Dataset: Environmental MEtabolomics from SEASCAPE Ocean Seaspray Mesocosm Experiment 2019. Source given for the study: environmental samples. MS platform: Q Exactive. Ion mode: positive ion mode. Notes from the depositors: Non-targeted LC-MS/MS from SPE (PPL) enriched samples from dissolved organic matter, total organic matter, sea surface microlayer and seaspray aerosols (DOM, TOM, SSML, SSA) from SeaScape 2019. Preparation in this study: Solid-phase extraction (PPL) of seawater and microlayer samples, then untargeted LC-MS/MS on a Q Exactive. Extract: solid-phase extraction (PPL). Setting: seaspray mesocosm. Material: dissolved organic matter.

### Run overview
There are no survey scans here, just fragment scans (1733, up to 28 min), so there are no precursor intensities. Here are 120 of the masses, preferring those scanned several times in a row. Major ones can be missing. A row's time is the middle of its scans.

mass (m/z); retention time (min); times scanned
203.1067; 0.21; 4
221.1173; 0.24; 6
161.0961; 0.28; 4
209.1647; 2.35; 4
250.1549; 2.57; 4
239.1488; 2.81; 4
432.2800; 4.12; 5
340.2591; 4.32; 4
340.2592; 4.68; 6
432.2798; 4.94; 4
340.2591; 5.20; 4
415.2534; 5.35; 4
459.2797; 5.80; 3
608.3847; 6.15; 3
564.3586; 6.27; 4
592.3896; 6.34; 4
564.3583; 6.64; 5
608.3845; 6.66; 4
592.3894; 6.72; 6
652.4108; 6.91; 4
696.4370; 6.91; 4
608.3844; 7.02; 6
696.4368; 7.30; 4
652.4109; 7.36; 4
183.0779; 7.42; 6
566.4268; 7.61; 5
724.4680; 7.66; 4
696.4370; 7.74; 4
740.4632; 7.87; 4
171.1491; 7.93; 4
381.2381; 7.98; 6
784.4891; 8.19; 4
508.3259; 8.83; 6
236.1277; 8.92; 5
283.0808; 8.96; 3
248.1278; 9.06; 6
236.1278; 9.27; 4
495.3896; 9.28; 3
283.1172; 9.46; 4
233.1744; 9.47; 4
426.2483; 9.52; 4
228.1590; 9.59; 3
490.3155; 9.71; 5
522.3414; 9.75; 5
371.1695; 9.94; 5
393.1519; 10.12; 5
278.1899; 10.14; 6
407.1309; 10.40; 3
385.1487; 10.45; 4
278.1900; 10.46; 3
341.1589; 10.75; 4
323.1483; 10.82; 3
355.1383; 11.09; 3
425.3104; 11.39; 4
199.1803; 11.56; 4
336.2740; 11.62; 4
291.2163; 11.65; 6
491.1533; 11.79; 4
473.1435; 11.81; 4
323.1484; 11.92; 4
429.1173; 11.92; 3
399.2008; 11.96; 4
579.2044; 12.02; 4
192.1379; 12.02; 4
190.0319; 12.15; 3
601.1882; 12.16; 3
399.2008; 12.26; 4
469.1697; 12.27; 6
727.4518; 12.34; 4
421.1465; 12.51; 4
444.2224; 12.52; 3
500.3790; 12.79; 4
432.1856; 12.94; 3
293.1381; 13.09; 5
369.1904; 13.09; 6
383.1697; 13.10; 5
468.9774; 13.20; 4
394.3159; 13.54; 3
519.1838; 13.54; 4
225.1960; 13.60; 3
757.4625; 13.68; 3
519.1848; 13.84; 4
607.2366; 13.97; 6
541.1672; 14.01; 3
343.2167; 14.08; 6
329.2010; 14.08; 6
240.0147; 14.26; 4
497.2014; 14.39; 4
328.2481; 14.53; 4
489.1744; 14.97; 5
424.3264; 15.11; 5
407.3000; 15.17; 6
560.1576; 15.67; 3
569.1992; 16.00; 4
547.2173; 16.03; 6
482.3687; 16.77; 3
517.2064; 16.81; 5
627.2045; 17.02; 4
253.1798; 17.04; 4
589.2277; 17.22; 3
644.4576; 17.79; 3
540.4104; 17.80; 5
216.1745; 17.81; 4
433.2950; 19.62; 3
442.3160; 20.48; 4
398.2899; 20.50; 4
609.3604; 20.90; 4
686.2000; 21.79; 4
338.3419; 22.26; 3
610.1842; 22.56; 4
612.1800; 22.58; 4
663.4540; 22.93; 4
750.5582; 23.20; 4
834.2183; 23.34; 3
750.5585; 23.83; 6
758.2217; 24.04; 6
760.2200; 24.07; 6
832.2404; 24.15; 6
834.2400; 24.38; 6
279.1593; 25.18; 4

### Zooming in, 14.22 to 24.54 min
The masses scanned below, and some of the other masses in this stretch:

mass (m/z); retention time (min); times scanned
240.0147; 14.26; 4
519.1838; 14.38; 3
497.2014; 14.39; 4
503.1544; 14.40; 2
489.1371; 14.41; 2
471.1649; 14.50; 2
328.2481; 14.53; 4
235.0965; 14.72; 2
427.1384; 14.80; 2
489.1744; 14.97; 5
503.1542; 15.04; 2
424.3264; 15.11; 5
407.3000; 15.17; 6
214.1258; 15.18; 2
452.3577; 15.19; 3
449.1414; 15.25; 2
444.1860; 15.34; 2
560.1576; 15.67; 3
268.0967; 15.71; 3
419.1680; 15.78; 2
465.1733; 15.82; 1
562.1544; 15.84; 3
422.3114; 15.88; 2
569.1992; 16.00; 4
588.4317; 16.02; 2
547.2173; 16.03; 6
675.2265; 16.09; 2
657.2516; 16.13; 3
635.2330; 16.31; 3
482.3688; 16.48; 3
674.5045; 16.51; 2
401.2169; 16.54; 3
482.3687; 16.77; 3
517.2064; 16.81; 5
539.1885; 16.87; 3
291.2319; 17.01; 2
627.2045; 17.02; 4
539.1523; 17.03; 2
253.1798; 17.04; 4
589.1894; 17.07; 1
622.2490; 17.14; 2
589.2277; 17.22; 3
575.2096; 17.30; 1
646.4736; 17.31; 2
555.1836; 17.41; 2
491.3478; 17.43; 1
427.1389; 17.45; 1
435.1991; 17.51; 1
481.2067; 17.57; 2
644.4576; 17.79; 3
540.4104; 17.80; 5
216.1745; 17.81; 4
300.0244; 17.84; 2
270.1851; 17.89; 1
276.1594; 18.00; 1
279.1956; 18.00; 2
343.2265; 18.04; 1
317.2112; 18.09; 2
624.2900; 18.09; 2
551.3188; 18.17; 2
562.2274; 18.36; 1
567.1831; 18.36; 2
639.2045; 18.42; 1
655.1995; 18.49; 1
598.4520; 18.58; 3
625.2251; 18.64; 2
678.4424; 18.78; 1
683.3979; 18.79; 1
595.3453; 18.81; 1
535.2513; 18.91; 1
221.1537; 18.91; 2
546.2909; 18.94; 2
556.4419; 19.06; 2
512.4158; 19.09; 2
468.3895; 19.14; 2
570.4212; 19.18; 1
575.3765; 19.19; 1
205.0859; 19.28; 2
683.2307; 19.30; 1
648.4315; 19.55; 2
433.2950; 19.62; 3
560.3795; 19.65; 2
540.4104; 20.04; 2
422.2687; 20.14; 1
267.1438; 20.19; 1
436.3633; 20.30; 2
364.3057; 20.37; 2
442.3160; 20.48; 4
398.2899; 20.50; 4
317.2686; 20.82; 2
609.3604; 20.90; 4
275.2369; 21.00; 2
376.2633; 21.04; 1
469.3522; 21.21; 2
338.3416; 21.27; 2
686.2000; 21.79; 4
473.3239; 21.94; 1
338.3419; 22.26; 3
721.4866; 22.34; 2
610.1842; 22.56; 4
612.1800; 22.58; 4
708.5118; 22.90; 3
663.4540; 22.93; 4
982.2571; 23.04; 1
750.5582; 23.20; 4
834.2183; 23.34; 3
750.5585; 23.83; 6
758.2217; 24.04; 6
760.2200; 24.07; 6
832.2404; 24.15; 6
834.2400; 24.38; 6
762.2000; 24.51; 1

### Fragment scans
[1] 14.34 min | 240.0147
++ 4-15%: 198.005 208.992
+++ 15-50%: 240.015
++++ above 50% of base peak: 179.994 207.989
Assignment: [M+H]+ of C10H9NO2S2, probably methyl 2-(1,3-benzothiazol-2-ylsulfanyl)acetate, COC(=O)CSc1nc2ccccc2s1. Confidence 0.80.
Annotated peaks:
  m/z 179.994 C8H6NS2+ loss of C2H4O2
  m/z 198.005 C8H8NOS2+ loss of C2H2O
  m/z 207.989 C9H6NOS2+ loss of CH4O
  m/z 240.015 C10H10NO2S2+ precursor
Structure candidates for C10H9NO2S2 [M+H]+, most likely first:
  methyl 2-(1,3-benzothiazol-2-ylsulfanyl)acetate, COC(=O)CSc1nc2ccccc2s1, p=0.80
  none of these, p=0.20

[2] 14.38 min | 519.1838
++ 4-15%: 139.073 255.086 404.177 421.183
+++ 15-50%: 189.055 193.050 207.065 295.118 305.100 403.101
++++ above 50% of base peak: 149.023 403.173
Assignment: Ion C24H32NaO11+, likely [M+Na]+ of C24H32O11; structure open. This scan alone may not settle the call. Confidence 0.91.
Annotated peaks:
  m/z 139.073 C6H12NaO2+
  m/z 149.023 C8H5O3+
  m/z 189.055 C11H9O3+
  m/z 193.050 C10H9O4+
  m/z 207.065 C11H11O4+
  m/z 255.086 C12H15O6+
  m/z 305.100 C14H18NaO6+
  m/z 403.173 C20H28NaO7+
  m/z 421.183 C20H30NaO8+ loss of C4H2O3

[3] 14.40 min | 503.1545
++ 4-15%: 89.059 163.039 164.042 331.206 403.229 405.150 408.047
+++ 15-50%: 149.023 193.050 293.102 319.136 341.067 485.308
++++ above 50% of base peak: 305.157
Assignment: Best ion formula, uncertain: C25H27O11+.

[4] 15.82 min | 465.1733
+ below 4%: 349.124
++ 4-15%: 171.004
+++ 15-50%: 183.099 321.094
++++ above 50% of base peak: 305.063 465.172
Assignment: Best ion formula, uncertain: C21H30NaO10+. Another ion of the same compound would help confirm this. Confidence 0.70.
Annotated peaks:
  m/z 183.099 C8H16NaO3+
  m/z 305.063 C13H14NaO7+
  m/z 321.094 C14H18NaO7+
  m/z 465.172 C21H30NaO10+ precursor

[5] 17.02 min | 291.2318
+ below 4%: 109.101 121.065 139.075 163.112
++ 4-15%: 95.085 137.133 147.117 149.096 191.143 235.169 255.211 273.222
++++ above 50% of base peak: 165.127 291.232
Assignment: Ion C19H31O2+, likely [M+H]+ of C19H30O2; structure open. Confidence 0.89.
Annotated peaks:
  m/z 95.085 C7H11+
  m/z 109.101 C8H13+
  m/z 121.065 C8H9O+
  m/z 137.133 C10H17+
  m/z 139.075 C8H11O2+
  m/z 147.117 C11H15+
  m/z 149.096 C10H13O+
  m/z 163.112 C11H15O+
  m/z 165.127 C11H17O+
  m/z 191.143 C13H19O+
  m/z 235.169 C15H23O2+ loss of C4H8
  m/z 255.211 C19H27+ loss of 2 H2O
  m/z 273.222 C19H29O+ loss of H2O
  m/z 291.232 C19H31O2+ precursor

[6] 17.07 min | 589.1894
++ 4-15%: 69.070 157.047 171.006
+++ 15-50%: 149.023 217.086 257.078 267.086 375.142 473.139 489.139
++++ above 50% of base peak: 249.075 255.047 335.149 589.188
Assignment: Ion C27H34NaO13+, likely [M+Na]+ of C27H34O13; structure open. Confidence 0.95.
Annotated peaks:
  m/z 69.070 C5H9+
  m/z 149.023 C8H5O3+
  m/z 157.047 C5H10NaO4+
  m/z 217.086 C13H13O3+
  m/z 249.075 C13H13O5+
  m/z 255.047 C9H12NaO7+
  m/z 257.078 C13H14NaO4+
  m/z 267.086 C13H15O6+
  m/z 375.142 C18H24NaO7+
  m/z 489.139 C24H25O11+
  m/z 589.188 C27H34NaO13+ precursor

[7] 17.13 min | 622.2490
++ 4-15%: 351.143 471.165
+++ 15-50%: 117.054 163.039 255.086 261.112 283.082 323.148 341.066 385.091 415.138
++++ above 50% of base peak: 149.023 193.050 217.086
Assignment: Ion C30H40NO13+, likely [M+NH4]+ of C30H36O13; structure open. Confidence 0.97. Likely class: Carboxylic acids and derivatives.
Annotated peaks:
  m/z 117.054 C5H9O3+
  m/z 149.023 C8H5O3+
  m/z 163.039 C9H7O3+
  m/z 193.050 C10H9O4+
  m/z 217.086 C13H13O3+
  m/z 255.086 C12H15O6+
  m/z 261.112 C15H17O4+
  m/z 283.082 C13H15O7+
  m/z 323.148 C17H23O6+
  m/z 351.143 C18H23O7+
  m/z 385.091 C20H17O8+
  m/z 415.138 C22H23O8+
  m/z 471.165 C25H27O9+

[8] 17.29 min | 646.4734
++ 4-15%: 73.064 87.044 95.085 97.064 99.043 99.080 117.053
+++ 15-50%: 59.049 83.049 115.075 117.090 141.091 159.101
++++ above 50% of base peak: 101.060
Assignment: Best ion formula, uncertain: C31H68NO12+. Confidence 0.65.
Annotated peaks:
  m/z 59.049 C3H7O+
  m/z 73.064 C4H9O+
  m/z 83.049 C5H7O+
  m/z 87.044 C4H7O2+
  m/z 95.085 C7H11+
  m/z 97.064 C6H9O+
  m/z 99.043 C5H7O2+
  m/z 99.080 C6H11O+
  m/z 101.060 C5H9O2+
  m/z 115.075 C6H11O2+
  m/z 117.053 C5H9O3+
  m/z 117.090 C6H13O2+
  m/z 141.091 C8H13O2+
  m/z 159.101 C8H15O3+

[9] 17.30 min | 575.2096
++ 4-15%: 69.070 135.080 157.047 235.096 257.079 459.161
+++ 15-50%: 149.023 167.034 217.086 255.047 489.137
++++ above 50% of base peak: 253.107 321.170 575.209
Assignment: Ion C27H36NaO12+, likely [M+Na]+ of C27H36O12; structure open. Confidence 0.94.
Annotated peaks:
  m/z 69.070 C5H9+
  m/z 135.080 C9H11O+
  m/z 149.023 C8H5O3+
  m/z 157.047 C5H10NaO4+
  m/z 167.034 C8H7O4+
  m/z 217.086 C13H13O3+
  m/z 235.096 C13H15O4+
  m/z 253.107 C13H17O5+
  m/z 255.047 C9H12NaO7+
  m/z 321.170 C18H25O5+
  m/z 459.161 C22H28NaO9+
  m/z 489.137 C22H26NaO11+ loss of C5H10O
  m/z 575.209 C27H36NaO12+ precursor

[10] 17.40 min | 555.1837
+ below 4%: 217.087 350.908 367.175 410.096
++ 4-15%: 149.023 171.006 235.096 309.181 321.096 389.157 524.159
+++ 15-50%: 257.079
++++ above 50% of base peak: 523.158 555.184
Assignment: Ion C27H32NaO11+, likely [M+Na]+ of C27H32O11; structure open. Confidence 0.91.
Annotated peaks:
  m/z 149.023 C8H5O3+
  m/z 235.096 C13H15O4+
  m/z 257.079 C13H14NaO4+
  m/z 321.096 C16H17O7+
  m/z 367.175 C19H27O7+
  m/z 389.157 C19H26NaO7+
  m/z 523.158 C26H28NaO10+ loss of CH4O
  m/z 555.184 C27H32NaO11+ precursor

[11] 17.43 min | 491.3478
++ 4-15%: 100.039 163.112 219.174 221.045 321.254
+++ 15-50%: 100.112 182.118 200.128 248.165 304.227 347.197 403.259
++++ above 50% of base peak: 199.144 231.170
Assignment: Ion C28H47N2O5+, likely [M+H]+ of C28H46N2O5; structure open. Confidence 0.99.
Annotated peaks:
  m/z 100.039 C4H6NO2+
  m/z 100.112 C6H14N+
  m/z 163.112 C11H15O+
  m/z 182.118 C10H16NO2+
  m/z 199.144 C10H19N2O2+
  m/z 200.128 C10H18NO3+
  m/z 219.174 C15H23O+
  m/z 221.045 C11H9O5+
  m/z 231.170 C11H23N2O3+
  m/z 248.165 C15H22NO2+
  m/z 304.227 C19H30NO2+
  m/z 321.254 C19H33N2O2+
  m/z 347.197 C19H27N2O4+
  m/z 403.259 C23H35N2O4+ loss of C5H12O
Structure candidates for C28H46N2O5 [M+H]+, most likely first:
  COC(=O)CCC(=O)NCCCCCCNC(=O)CCc1cc(C(C)(C)C)c(O)c(C(C)(C)C)c1 (in silico), p=0.13
  none of these, p=0.87

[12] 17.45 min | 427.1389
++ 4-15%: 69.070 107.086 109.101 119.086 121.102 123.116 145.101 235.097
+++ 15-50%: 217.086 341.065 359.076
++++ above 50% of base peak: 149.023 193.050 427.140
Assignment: Ion C23H23O8+, likely [M+H]+ of C23H22O8; structure open. Confidence 0.78.
Annotated peaks:
  m/z 69.070 C5H9+
  m/z 107.086 C8H11+
  m/z 109.101 C8H13+
  m/z 119.086 C9H11+
  m/z 121.102 C9H13+
  m/z 123.116 C9H15+
  m/z 145.101 C11H13+
  m/z 149.023 C8H5O3+
  m/z 193.050 C10H9O4+
  m/z 217.086 C13H13O3+
  m/z 235.097 C13H15O4+
  m/z 341.065 C18H13O7+ loss of C5H10O
  m/z 359.076 C18H15O8+ loss of C5H8
  m/z 427.140 C23H23O8+ precursor

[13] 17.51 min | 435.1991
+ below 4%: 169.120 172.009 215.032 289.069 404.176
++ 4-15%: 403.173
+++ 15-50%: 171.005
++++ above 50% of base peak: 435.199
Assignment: Ion C21H32NaO8+, likely [M+Na]+ of C21H32O8; structure open. Confidence 0.98. Likely class: Benzene and substituted derivatives.
Annotated peaks:
  m/z 169.120 C8H18NaO2+
  m/z 215.032 C10H8NaO4+
  m/z 289.069 C13H14NaO6+
  m/z 403.173 C20H28NaO7+ loss of CH4O
  m/z 435.199 C21H32NaO8+ precursor

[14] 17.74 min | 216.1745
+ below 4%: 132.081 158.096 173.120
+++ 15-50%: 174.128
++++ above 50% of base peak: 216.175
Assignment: Ion formula C15H22N+; adduct and structure open. Confidence 1.00.
Annotated peaks:
  m/z 132.081 C9H10N+ loss of C6H12
  m/z 158.096 C11H12N+ loss of C4H10
  m/z 174.128 C12H16N+ loss of C3H6
  m/z 216.175 C15H22N+ precursor

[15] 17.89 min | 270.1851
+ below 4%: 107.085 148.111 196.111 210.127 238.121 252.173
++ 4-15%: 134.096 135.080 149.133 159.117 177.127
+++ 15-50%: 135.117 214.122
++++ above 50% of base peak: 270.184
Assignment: Ion C18H24NO+, likely [M+H]+ of C18H23NO; structure open. Confidence 0.90.
Annotated peaks:
  m/z 107.085 C8H11+
  m/z 134.096 C9H12N+
  m/z 135.080 C9H11O+
  m/z 135.117 C10H15+
  m/z 148.111 C10H14N+
  m/z 149.133 C11H17+
  m/z 159.117 C12H15+
  m/z 177.127 C12H17O+ loss of C6H7N
  m/z 196.111 C14H14N+ loss of C4H10O
  m/z 210.127 C15H16N+ loss of C3H8O
  m/z 214.122 C14H16NO+ loss of C4H8
  m/z 252.173 C18H22N+ loss of H2O
  m/z 270.184 C18H24NO+ precursor

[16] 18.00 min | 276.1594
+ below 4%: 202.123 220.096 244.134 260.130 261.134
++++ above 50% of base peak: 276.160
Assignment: Ion formula C16H22NO3+; adduct and structure open. Confidence 0.99.
Annotated peaks:
  m/z 202.123 C13H16NO+ loss of C3H6O2
  m/z 220.096 C12H14NO3+ loss of C4H8
  m/z 244.134 C15H18NO2+ loss of CH4O
  m/z 276.160 C16H22NO3+ precursor

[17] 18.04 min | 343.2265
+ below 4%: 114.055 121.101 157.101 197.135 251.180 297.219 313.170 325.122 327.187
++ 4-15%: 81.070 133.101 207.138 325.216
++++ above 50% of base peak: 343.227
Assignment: Ion formula C22H31O3+; adduct and structure open. Confidence 1.00.
Annotated peaks:
  m/z 81.070 C6H9+
  m/z 121.101 C9H13+
  m/z 133.101 C10H13+
  m/z 157.101 C12H13+
  m/z 207.138 C13H19O2+
  m/z 251.180 C19H23+ loss of C3H8O3
  m/z 325.216 C22H29O2+ loss of H2O
  m/z 343.227 C22H31O3+ precursor

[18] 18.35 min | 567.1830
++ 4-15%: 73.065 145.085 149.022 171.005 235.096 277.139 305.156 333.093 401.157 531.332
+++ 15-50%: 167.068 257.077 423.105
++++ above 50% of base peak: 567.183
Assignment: Ion C28H32NaO11+, likely [M+Na]+ of C28H32O11; structure open. Confidence 0.93. Likely class: Benzene and substituted derivatives.
Annotated peaks:
  m/z 73.065 C4H9O+
  m/z 145.085 C7H13O3+
  m/z 149.022 C8H5O3+
  m/z 167.068 C7H12NaO3+
  m/z 235.096 C13H15O4+
  m/z 257.077 C13H14NaO4+
  m/z 333.093 C15H18NaO7+
  m/z 401.157 C20H26NaO7+
  m/z 423.105 C21H20NaO8+
  m/z 567.183 C28H32NaO11+ precursor

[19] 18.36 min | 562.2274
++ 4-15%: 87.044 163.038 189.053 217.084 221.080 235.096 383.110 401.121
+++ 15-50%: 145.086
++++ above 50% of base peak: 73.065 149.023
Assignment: Elutes with scan 18, and the two masses fit one molecule, C28H32O11, as [M+Na]+ there and [M+NH4]+ here. That would make the ion C28H36NO11+.
Annotated peaks:
  m/z 73.065 C4H9O+
  m/z 87.044 C4H7O2+
  m/z 145.086 C7H13O3+
  m/z 149.023 C8H5O3+
  m/z 163.038 C9H7O3+
  m/z 221.080 C12H13O4+
  m/z 235.096 C13H15O4+

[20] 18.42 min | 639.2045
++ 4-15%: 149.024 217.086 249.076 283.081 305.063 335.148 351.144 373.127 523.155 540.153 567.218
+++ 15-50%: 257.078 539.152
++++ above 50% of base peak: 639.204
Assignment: Ion C31H36NaO13+, likely [M+Na]+ of C31H36O13; structure open. Confidence 0.95.
Annotated peaks:
  m/z 217.086 C13H13O3+
  m/z 249.076 C13H13O5+
  m/z 257.078 C13H14NaO4+
  m/z 283.081 C13H15O7+
  m/z 305.063 C13H14NaO7+
  m/z 335.148 C18H23O6+
  m/z 351.144 C18H23O7+
  m/z 373.127 C20H21O7+
  m/z 523.155 C26H28NaO10+
  m/z 539.152 C26H28NaO11+
  m/z 567.218 C29H36NaO10+ loss of C2O3
  m/z 639.204 C31H36NaO13+ precursor

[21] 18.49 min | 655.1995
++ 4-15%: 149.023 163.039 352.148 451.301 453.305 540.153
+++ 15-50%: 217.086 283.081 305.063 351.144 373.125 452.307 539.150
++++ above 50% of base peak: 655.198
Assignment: Ion C31H36NaO14+, likely [M+Na]+ of C31H36O14; structure open. Confidence 0.94.
Annotated peaks:
  m/z 149.023 C8H5O3+
  m/z 163.039 C9H7O3+
  m/z 217.086 C13H13O3+
  m/z 283.081 C13H15O7+
  m/z 305.063 C13H14NaO7+
  m/z 351.144 C18H23O7+
  m/z 373.125 C18H22NaO7+
  m/z 539.150 C26H28NaO11+
  m/z 655.198 C31H36NaO14+ precursor

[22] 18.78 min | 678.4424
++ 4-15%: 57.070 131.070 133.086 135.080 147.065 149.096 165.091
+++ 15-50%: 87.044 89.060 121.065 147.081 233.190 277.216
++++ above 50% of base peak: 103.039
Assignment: Ion C34H64NO12+, likely [M+NH4]+ of C34H60O12; structure open. Confidence 0.99.
Annotated peaks:
  m/z 57.070 C4H9+
  m/z 87.044 C4H7O2+
  m/z 89.060 C4H9O2+
  m/z 103.039 C4H7O3+
  m/z 121.065 C8H9O+
  m/z 131.070 C6H11O3+
  m/z 133.086 C6H13O3+
  m/z 135.080 C9H11O+
  m/z 147.065 C6H11O4+
  m/z 147.081 C10H11O+
  m/z 149.096 C10H13O+
  m/z 165.091 C10H13O2+
  m/z 233.190 C16H25O+
  m/z 277.216 C18H29O2+
Structure candidates for C34H60O12 [M+NH4]+, most likely first:
  CC(C)(C)CC(C)(C)c1ccc(OCCOCCOCCOCCOCCOCCOCCOCCOCCOCC(=O)O)cc1 (in silico), p=0.13
  CCCCCCCCc1ccc(OCCOCCOCCOCCOCCOCCOCCOCCOCCOCC(=O)O)cc1, p=0.09
  none of these, p=0.78

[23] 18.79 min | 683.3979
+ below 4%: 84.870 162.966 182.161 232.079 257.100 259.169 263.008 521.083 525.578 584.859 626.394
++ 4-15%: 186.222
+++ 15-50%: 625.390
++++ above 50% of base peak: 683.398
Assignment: Appears at about the same time as scan 22, and together they fit one molecule, C34H60O12, as [M+NH4]+ there and [M+Na]+ here. So this ion is probably C34H60NaO12+.
Annotated peaks:
  m/z 257.100 C10H18NaO6+
  m/z 259.169 C17H23O2+
  m/z 625.390 C32H58NaO10+ loss of C2H2O2
  m/z 683.398 C34H60NaO12+ precursor

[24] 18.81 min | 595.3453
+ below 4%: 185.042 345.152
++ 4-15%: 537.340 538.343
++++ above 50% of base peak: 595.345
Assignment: Ion C30H52NaO10+, likely [M+Na]+ of C30H52O10; structure open. Confidence 0.98.
Annotated peaks:
  m/z 185.042 C6H10NaO5+
  m/z 345.152 C14H26NaO8+
  m/z 537.340 C28H50NaO8+ loss of C2H2O2
  m/z 595.345 C30H52NaO10+ precursor
Structure candidates for C30H52O10 [M+Na]+, most likely first:
  CCCCCCCCc1ccc(OCCOCCOCCOCCOCCOCCOCCOCC(=O)O)cc1, p=0.34
  CC(C)(C)CC(C)(C)c1ccc(OCCOCCOCCOCCOCCOCCOCCOCC(=O)O)cc1 (in silico), p=0.10
  none of these, p=0.56

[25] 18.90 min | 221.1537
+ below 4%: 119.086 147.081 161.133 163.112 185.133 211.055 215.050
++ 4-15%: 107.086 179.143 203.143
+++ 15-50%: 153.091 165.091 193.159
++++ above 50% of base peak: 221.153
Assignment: Ion formula C14H21O2+; adduct and structure open. Confidence 1.00.
Annotated peaks:
  m/z 107.086 C8H11+
  m/z 119.086 C9H11+
  m/z 147.081 C10H11O+ loss of C4H10O
  m/z 153.091 C9H13O2+ loss of C5H8
  m/z 161.133 C12H17+ loss of C2H4O2
  m/z 163.112 C11H15O+ loss of C3H6O
  m/z 165.091 C10H13O2+ loss of C4H8
  m/z 179.143 C12H19O+ loss of C2H2O
  m/z 185.133 C14H17+ loss of 2 H2O
  m/z 193.159 C13H21O+ loss of CO
  m/z 203.143 C14H19O+ loss of H2O
  m/z 221.153 C14H21O2+ precursor

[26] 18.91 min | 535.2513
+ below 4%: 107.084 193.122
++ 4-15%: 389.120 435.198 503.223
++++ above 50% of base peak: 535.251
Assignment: Ion formula C26H40NaO10+; adduct and structure open. Confidence 0.92.
Annotated peaks:
  m/z 107.084 C8H11+
  m/z 193.122 C12H17O2+
  m/z 389.120 C18H22NaO8+
  m/z 435.198 C21H32NaO8+
  m/z 503.223 C25H36NaO9+ loss of CH4O
  m/z 535.251 C26H40NaO10+ precursor

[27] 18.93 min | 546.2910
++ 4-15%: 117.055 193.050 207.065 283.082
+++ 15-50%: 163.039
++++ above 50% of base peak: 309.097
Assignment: Best ion formula, uncertain: C26H44NO11+. Much of the strong signal is not assigned to this ion.

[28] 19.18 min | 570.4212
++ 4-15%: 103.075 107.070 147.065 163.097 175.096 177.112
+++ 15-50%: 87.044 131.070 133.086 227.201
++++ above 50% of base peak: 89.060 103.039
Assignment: Ion C28H60NO10+, likely [M+NH4]+ of C28H56O10; structure open. Confidence 0.99. Likely class: Carboxylic acids and derivatives.
Annotated peaks:
  m/z 87.044 C4H7O2+
  m/z 89.060 C4H9O2+
  m/z 103.039 C4H7O3+
  m/z 103.075 C5H11O2+
  m/z 107.070 C4H11O3+
  m/z 131.070 C6H11O3+
  m/z 133.086 C6H13O3+
  m/z 147.065 C6H11O4+
  m/z 163.097 C7H15O4+
  m/z 175.096 C8H15O4+
  m/z 177.112 C8H17O4+
  m/z 227.201 C14H27O2+
Structure candidates for C28H56O10 [M+NH4]+, most likely first:
  CCCCCCCCCCCCOC(=O)COCCOCCOCCOCCOCCOCCOCCO (in silico), p=0.12
  CCCCCCCCCCCCOCCOCCOCCOCCOCCOCCOCCOCC(=O)O, p=0.05
  none of these, p=0.83

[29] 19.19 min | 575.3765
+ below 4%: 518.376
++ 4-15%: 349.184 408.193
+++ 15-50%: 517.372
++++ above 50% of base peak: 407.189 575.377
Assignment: Elutes with scan 28, and the two masses fit one molecule, C28H56O10, as [M+NH4]+ there and [M+Na]+ here. So this ion is probably C28H56NaO10+.
Annotated peaks:
  m/z 349.184 C16H29O8+
  m/z 407.189 C16H32NaO10+
  m/z 575.377 C28H56NaO10+ precursor
Structure candidates for C28H56O10 [M+Na]+, most likely first:
  CCCCCCCCCCCCOCCOCCOCCOCCOCCOCCOCCOCC(=O)O, p=0.45
  CCCCCCCCCCCCOC(=O)COCCOCCOCCOCCOCCOCCOCCO (in silico), p=0.05
  none of these, p=0.50

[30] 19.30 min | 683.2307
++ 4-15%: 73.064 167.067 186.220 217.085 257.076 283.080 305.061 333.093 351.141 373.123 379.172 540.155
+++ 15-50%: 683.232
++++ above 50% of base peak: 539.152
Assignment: Ion C33H40NaO14+, likely [M+Na]+ of C33H40O14; structure open. Confidence 0.94.
Annotated peaks:
  m/z 73.064 C4H9O+
  m/z 167.067 C7H12NaO3+
  m/z 217.085 C13H13O3+
  m/z 333.093 C15H18NaO7+
  m/z 351.141 C16H24NaO7+
  m/z 379.172 C18H28NaO7+
  m/z 539.152 C26H28NaO11+
  m/z 683.232 C33H40NaO14+ precursor

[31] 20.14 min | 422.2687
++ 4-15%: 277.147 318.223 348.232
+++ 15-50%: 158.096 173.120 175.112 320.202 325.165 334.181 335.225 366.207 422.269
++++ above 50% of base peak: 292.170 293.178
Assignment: Ion formula C27H36NO3+; adduct and structure open. Confidence 0.96.
Annotated peaks:
  m/z 158.096 C11H12N+
  m/z 173.120 C12H15N+•
  m/z 175.112 C12H15O+
  m/z 292.170 C20H22NO+
  m/z 293.178 C20H23NO+•
  m/z 334.181 C22H24NO2+ loss of C5H12O
  m/z 335.225 C23H29NO+•
  m/z 348.232 C24H30NO+ loss of C3H6O2
  m/z 366.207 C23H28NO3+ loss of C4H8
  m/z 422.269 C27H36NO3+ precursor

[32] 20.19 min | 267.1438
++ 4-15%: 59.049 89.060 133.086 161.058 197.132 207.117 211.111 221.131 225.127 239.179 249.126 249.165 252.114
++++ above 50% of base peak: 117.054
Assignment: Ion C11H23O7+, likely [M+H]+ of C11H22O7; structure open. Confidence 0.84.
Annotated peaks:
  m/z 59.049 C3H7O+
  m/z 89.060 C4H9O2+
  m/z 117.054 C5H9O3+
  m/z 133.086 C6H13O3+

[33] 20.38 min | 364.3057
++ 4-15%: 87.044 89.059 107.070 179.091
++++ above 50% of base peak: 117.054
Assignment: Ion formula C19H42NO5+; adduct and structure open. Confidence 1.00.
Annotated peaks:
  m/z 87.044 C4H7O2+
  m/z 107.070 C4H11O3+
  m/z 117.054 C5H9O3+
  m/z 179.091 C7H15O5+

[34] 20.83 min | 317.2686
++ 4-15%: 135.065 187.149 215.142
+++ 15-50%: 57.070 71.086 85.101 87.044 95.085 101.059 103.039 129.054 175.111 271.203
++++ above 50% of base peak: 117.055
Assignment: Ion C18H37O4+, likely [M+H]+ of C18H36O4; structure open. Confidence 0.93.
Annotated peaks:
  m/z 57.070 C4H9+
  m/z 71.086 C5H11+
  m/z 85.101 C6H13+
  m/z 87.044 C4H7O2+
  m/z 95.085 C7H11+
  m/z 101.059 C5H9O2+
  m/z 103.039 C4H7O3+
  m/z 117.055 C5H9O3+
  m/z 129.054 C6H9O3+
  m/z 135.065 C5H11O4+

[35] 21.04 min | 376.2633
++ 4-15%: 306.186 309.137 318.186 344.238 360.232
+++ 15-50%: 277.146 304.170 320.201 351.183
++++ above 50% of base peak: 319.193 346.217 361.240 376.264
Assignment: Ion formula C26H34NO+; adduct and structure open. Confidence 0.98.
Annotated peaks:
  m/z 277.146 C19H19NO+•
  m/z 304.170 C21H22NO+ loss of C5H12
  m/z 318.186 C22H24NO+ loss of C4H10
  m/z 319.193 C22H25NO+•
  m/z 320.201 C22H26NO+ loss of C4H8
  m/z 346.217 C24H28NO+ loss of C2H6
  m/z 360.232 C25H30NO+ loss of CH4
  m/z 361.240 C25H31NO+•
  m/z 376.264 C26H34NO+ precursor

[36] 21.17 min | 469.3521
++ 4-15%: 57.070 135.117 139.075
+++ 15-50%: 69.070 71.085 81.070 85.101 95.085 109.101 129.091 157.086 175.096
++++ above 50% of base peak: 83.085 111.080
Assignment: Best ion formula, uncertain: C27H49O6+. Confidence 0.88.
Annotated peaks:
  m/z 57.070 C4H9+
  m/z 69.070 C5H9+
  m/z 71.085 C5H11+
  m/z 81.070 C6H9+
  m/z 83.085 C6H11+
  m/z 85.101 C6H13+
  m/z 95.085 C7H11+
  m/z 109.101 C8H13+
  m/z 111.080 C7H11O+
  m/z 129.091 C7H13O2+
  m/z 135.117 C10H15+
  m/z 139.075 C8H11O2+
  m/z 157.086 C8H13O3+
  m/z 175.096 C8H15O4+

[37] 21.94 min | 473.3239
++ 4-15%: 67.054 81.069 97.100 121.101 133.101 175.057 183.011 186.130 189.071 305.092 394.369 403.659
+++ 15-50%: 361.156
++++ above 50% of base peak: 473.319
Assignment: Low-mass fragments fit 133.101 C10H13+, 121.101 C9H13+, 67.054 C5H7+.

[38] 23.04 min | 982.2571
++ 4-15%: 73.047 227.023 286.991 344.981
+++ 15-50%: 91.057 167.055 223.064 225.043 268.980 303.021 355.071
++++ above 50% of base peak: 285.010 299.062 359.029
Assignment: Likely siloxane background ion. Confidence 0.95.

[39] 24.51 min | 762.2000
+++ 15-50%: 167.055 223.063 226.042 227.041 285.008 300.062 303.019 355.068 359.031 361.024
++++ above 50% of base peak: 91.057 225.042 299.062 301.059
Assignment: Likely siloxane background ion. Confidence 0.95.

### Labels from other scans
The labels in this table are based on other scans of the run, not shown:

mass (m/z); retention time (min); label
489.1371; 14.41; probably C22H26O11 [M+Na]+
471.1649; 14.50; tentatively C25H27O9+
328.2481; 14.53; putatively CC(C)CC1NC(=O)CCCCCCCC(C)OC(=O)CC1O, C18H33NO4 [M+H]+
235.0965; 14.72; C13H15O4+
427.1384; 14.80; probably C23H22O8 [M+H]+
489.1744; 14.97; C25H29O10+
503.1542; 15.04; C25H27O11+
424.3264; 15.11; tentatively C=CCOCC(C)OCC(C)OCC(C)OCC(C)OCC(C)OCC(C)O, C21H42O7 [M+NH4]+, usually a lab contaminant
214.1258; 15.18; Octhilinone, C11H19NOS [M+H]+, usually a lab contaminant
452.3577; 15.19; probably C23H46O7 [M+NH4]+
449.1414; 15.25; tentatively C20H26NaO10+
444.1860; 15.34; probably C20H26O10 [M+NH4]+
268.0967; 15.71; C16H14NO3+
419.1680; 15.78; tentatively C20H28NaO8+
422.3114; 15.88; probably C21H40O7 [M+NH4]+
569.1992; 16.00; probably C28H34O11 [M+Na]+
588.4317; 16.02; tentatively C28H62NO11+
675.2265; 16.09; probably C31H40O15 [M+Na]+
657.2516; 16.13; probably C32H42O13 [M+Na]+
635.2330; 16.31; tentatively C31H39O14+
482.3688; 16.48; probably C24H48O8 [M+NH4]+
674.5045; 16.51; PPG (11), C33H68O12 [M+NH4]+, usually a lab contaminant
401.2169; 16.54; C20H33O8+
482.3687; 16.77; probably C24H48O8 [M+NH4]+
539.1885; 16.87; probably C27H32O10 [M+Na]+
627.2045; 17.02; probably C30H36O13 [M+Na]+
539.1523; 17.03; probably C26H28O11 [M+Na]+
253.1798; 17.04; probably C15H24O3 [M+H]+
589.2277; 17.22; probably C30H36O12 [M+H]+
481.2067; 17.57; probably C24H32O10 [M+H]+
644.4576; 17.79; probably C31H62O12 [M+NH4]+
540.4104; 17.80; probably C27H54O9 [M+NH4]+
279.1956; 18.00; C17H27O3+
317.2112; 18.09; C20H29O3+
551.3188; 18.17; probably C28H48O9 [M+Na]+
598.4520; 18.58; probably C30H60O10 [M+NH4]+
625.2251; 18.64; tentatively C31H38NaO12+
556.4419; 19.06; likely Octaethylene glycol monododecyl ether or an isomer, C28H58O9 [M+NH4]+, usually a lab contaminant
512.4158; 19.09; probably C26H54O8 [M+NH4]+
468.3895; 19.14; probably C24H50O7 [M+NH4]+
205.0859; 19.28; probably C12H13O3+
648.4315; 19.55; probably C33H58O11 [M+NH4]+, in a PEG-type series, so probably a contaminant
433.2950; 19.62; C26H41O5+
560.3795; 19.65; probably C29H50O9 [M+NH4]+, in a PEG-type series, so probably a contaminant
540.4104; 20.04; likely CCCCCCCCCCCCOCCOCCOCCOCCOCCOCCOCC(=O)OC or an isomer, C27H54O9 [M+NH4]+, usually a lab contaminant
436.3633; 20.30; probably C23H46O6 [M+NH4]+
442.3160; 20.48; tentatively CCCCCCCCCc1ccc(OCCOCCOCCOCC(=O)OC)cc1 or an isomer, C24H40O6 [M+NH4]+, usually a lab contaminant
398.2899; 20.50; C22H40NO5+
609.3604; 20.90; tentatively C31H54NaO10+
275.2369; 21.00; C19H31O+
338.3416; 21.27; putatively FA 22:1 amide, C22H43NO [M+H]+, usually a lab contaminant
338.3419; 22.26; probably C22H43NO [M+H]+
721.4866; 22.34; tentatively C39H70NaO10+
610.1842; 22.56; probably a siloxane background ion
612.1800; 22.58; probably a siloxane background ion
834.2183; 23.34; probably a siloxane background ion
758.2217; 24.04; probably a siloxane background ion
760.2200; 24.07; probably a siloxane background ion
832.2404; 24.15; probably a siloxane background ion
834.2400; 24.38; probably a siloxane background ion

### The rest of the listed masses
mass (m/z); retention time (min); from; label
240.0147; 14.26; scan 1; likely methyl 2-(1,3-benzothiazol-2-ylsulfanyl)acetate, C10H9NO2S2 [M+H]+, usually a lab contaminant
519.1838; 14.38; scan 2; probably C24H32O11 [M+Na]+
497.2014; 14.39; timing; probably [M+H]+ of the molecule that gives 519.1838 (C24H32O11)
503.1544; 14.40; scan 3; tentatively C25H27O11+
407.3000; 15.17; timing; probably [M+H]+ of the molecule that gives 424.3264 (tentatively C=CCOCC(C)OCC(C)OCC(C)OCC(C)OCC(C)OCC(C)O), usually a lab contaminant
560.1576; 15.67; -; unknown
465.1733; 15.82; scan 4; tentatively C21H30NaO10+
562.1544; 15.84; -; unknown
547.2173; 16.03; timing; probably [M+H]+ of the molecule that gives 569.1992 (C28H34O11)
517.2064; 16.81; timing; probably [M+H]+ of the molecule that gives 539.1885 (C27H32O10)
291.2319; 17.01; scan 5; probably C19H30O2 [M+H]+
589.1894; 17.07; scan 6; probably C27H34O13 [M+Na]+
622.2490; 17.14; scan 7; probably C30H36O13 [M+NH4]+
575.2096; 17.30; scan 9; probably C27H36O12 [M+Na]+
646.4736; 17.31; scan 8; tentatively C31H68NO12+
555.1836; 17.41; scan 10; probably C27H32O11 [M+Na]+
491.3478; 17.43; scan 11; probably C28H46N2O5 [M+H]+
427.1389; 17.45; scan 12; probably C23H22O8 [M+H]+
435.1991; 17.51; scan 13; probably C21H32O8 [M+Na]+
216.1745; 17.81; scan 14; C15H22N+
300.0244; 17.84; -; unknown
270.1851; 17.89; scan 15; probably C18H23NO [M+H]+
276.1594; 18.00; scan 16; C16H22NO3+
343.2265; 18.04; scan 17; C22H31O3+
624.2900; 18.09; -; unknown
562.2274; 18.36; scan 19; probably C28H32O11 [M+NH4]+
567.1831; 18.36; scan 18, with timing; probably [M+Na]+ of the molecule that gives 562.2274 (C28H32O11)
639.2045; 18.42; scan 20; probably C31H36O13 [M+Na]+
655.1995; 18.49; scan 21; probably C31H36O14 [M+Na]+
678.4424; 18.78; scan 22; probably C34H60O12 [M+NH4]+
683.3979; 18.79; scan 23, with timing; probably [M+Na]+ of the molecule that gives 678.4424 (C34H60O12)
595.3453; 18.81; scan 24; probably C30H52O10 [M+Na]+
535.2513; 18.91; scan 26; C26H40NaO10+
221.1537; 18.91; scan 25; C14H21O2+
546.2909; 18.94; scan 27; tentatively C26H44NO11+ (the spectrum may be mixed)
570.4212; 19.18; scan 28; probably C28H56O10 [M+NH4]+
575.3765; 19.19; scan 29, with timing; probably [M+Na]+ of the molecule that gives 570.4212 (C28H56O10)
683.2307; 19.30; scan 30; probably C33H40O14 [M+Na]+
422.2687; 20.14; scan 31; C27H36NO3+
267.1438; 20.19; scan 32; probably C11H22O7 [M+H]+
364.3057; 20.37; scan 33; C19H42NO5+
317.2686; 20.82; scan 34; probably C18H36O4 [M+H]+
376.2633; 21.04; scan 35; C26H34NO+
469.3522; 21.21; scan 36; tentatively C27H49O6+
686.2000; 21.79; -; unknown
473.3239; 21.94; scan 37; unknown
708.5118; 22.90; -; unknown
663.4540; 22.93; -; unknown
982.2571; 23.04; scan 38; probably a siloxane background ion
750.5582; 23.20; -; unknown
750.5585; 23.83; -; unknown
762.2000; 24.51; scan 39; probably a siloxane background ion

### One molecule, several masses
- At 14.38 min, 2 masses probably come from one molecule, C24H32O11: 519.1838 [M+Na]+ and 497.2014 [M+H]+.
- At 15.11 min, 2 masses probably come from one molecule, tentatively C=CCOCC(C)OCC(C)OCC(C)OCC(C)OCC(C)OCC(C)O (C21H42O7), usually a lab contaminant: 424.3264 [M+NH4]+ and 407.3000 [M+H]+.
- At 16.00 min, 2 masses probably come from one molecule, C28H34O11: 569.1992 [M+Na]+ and 547.2173 [M+H]+.
- At 16.87 min, 2 masses probably come from one molecule, C27H32O10: 539.1885 [M+Na]+ and 517.2064 [M+H]+.
- At 18.36 min, 2 masses probably come from one molecule, C28H32O11: 562.2274 [M+NH4]+ and 567.1831 [M+Na]+.
- At 18.78 min, 2 masses probably come from one molecule, C34H60O12: 678.4424 [M+NH4]+ and 683.3979 [M+Na]+.
- At 19.18 min, 2 masses probably come from one molecule, C28H56O10: 570.4212 [M+NH4]+ and 575.3765 [M+Na]+.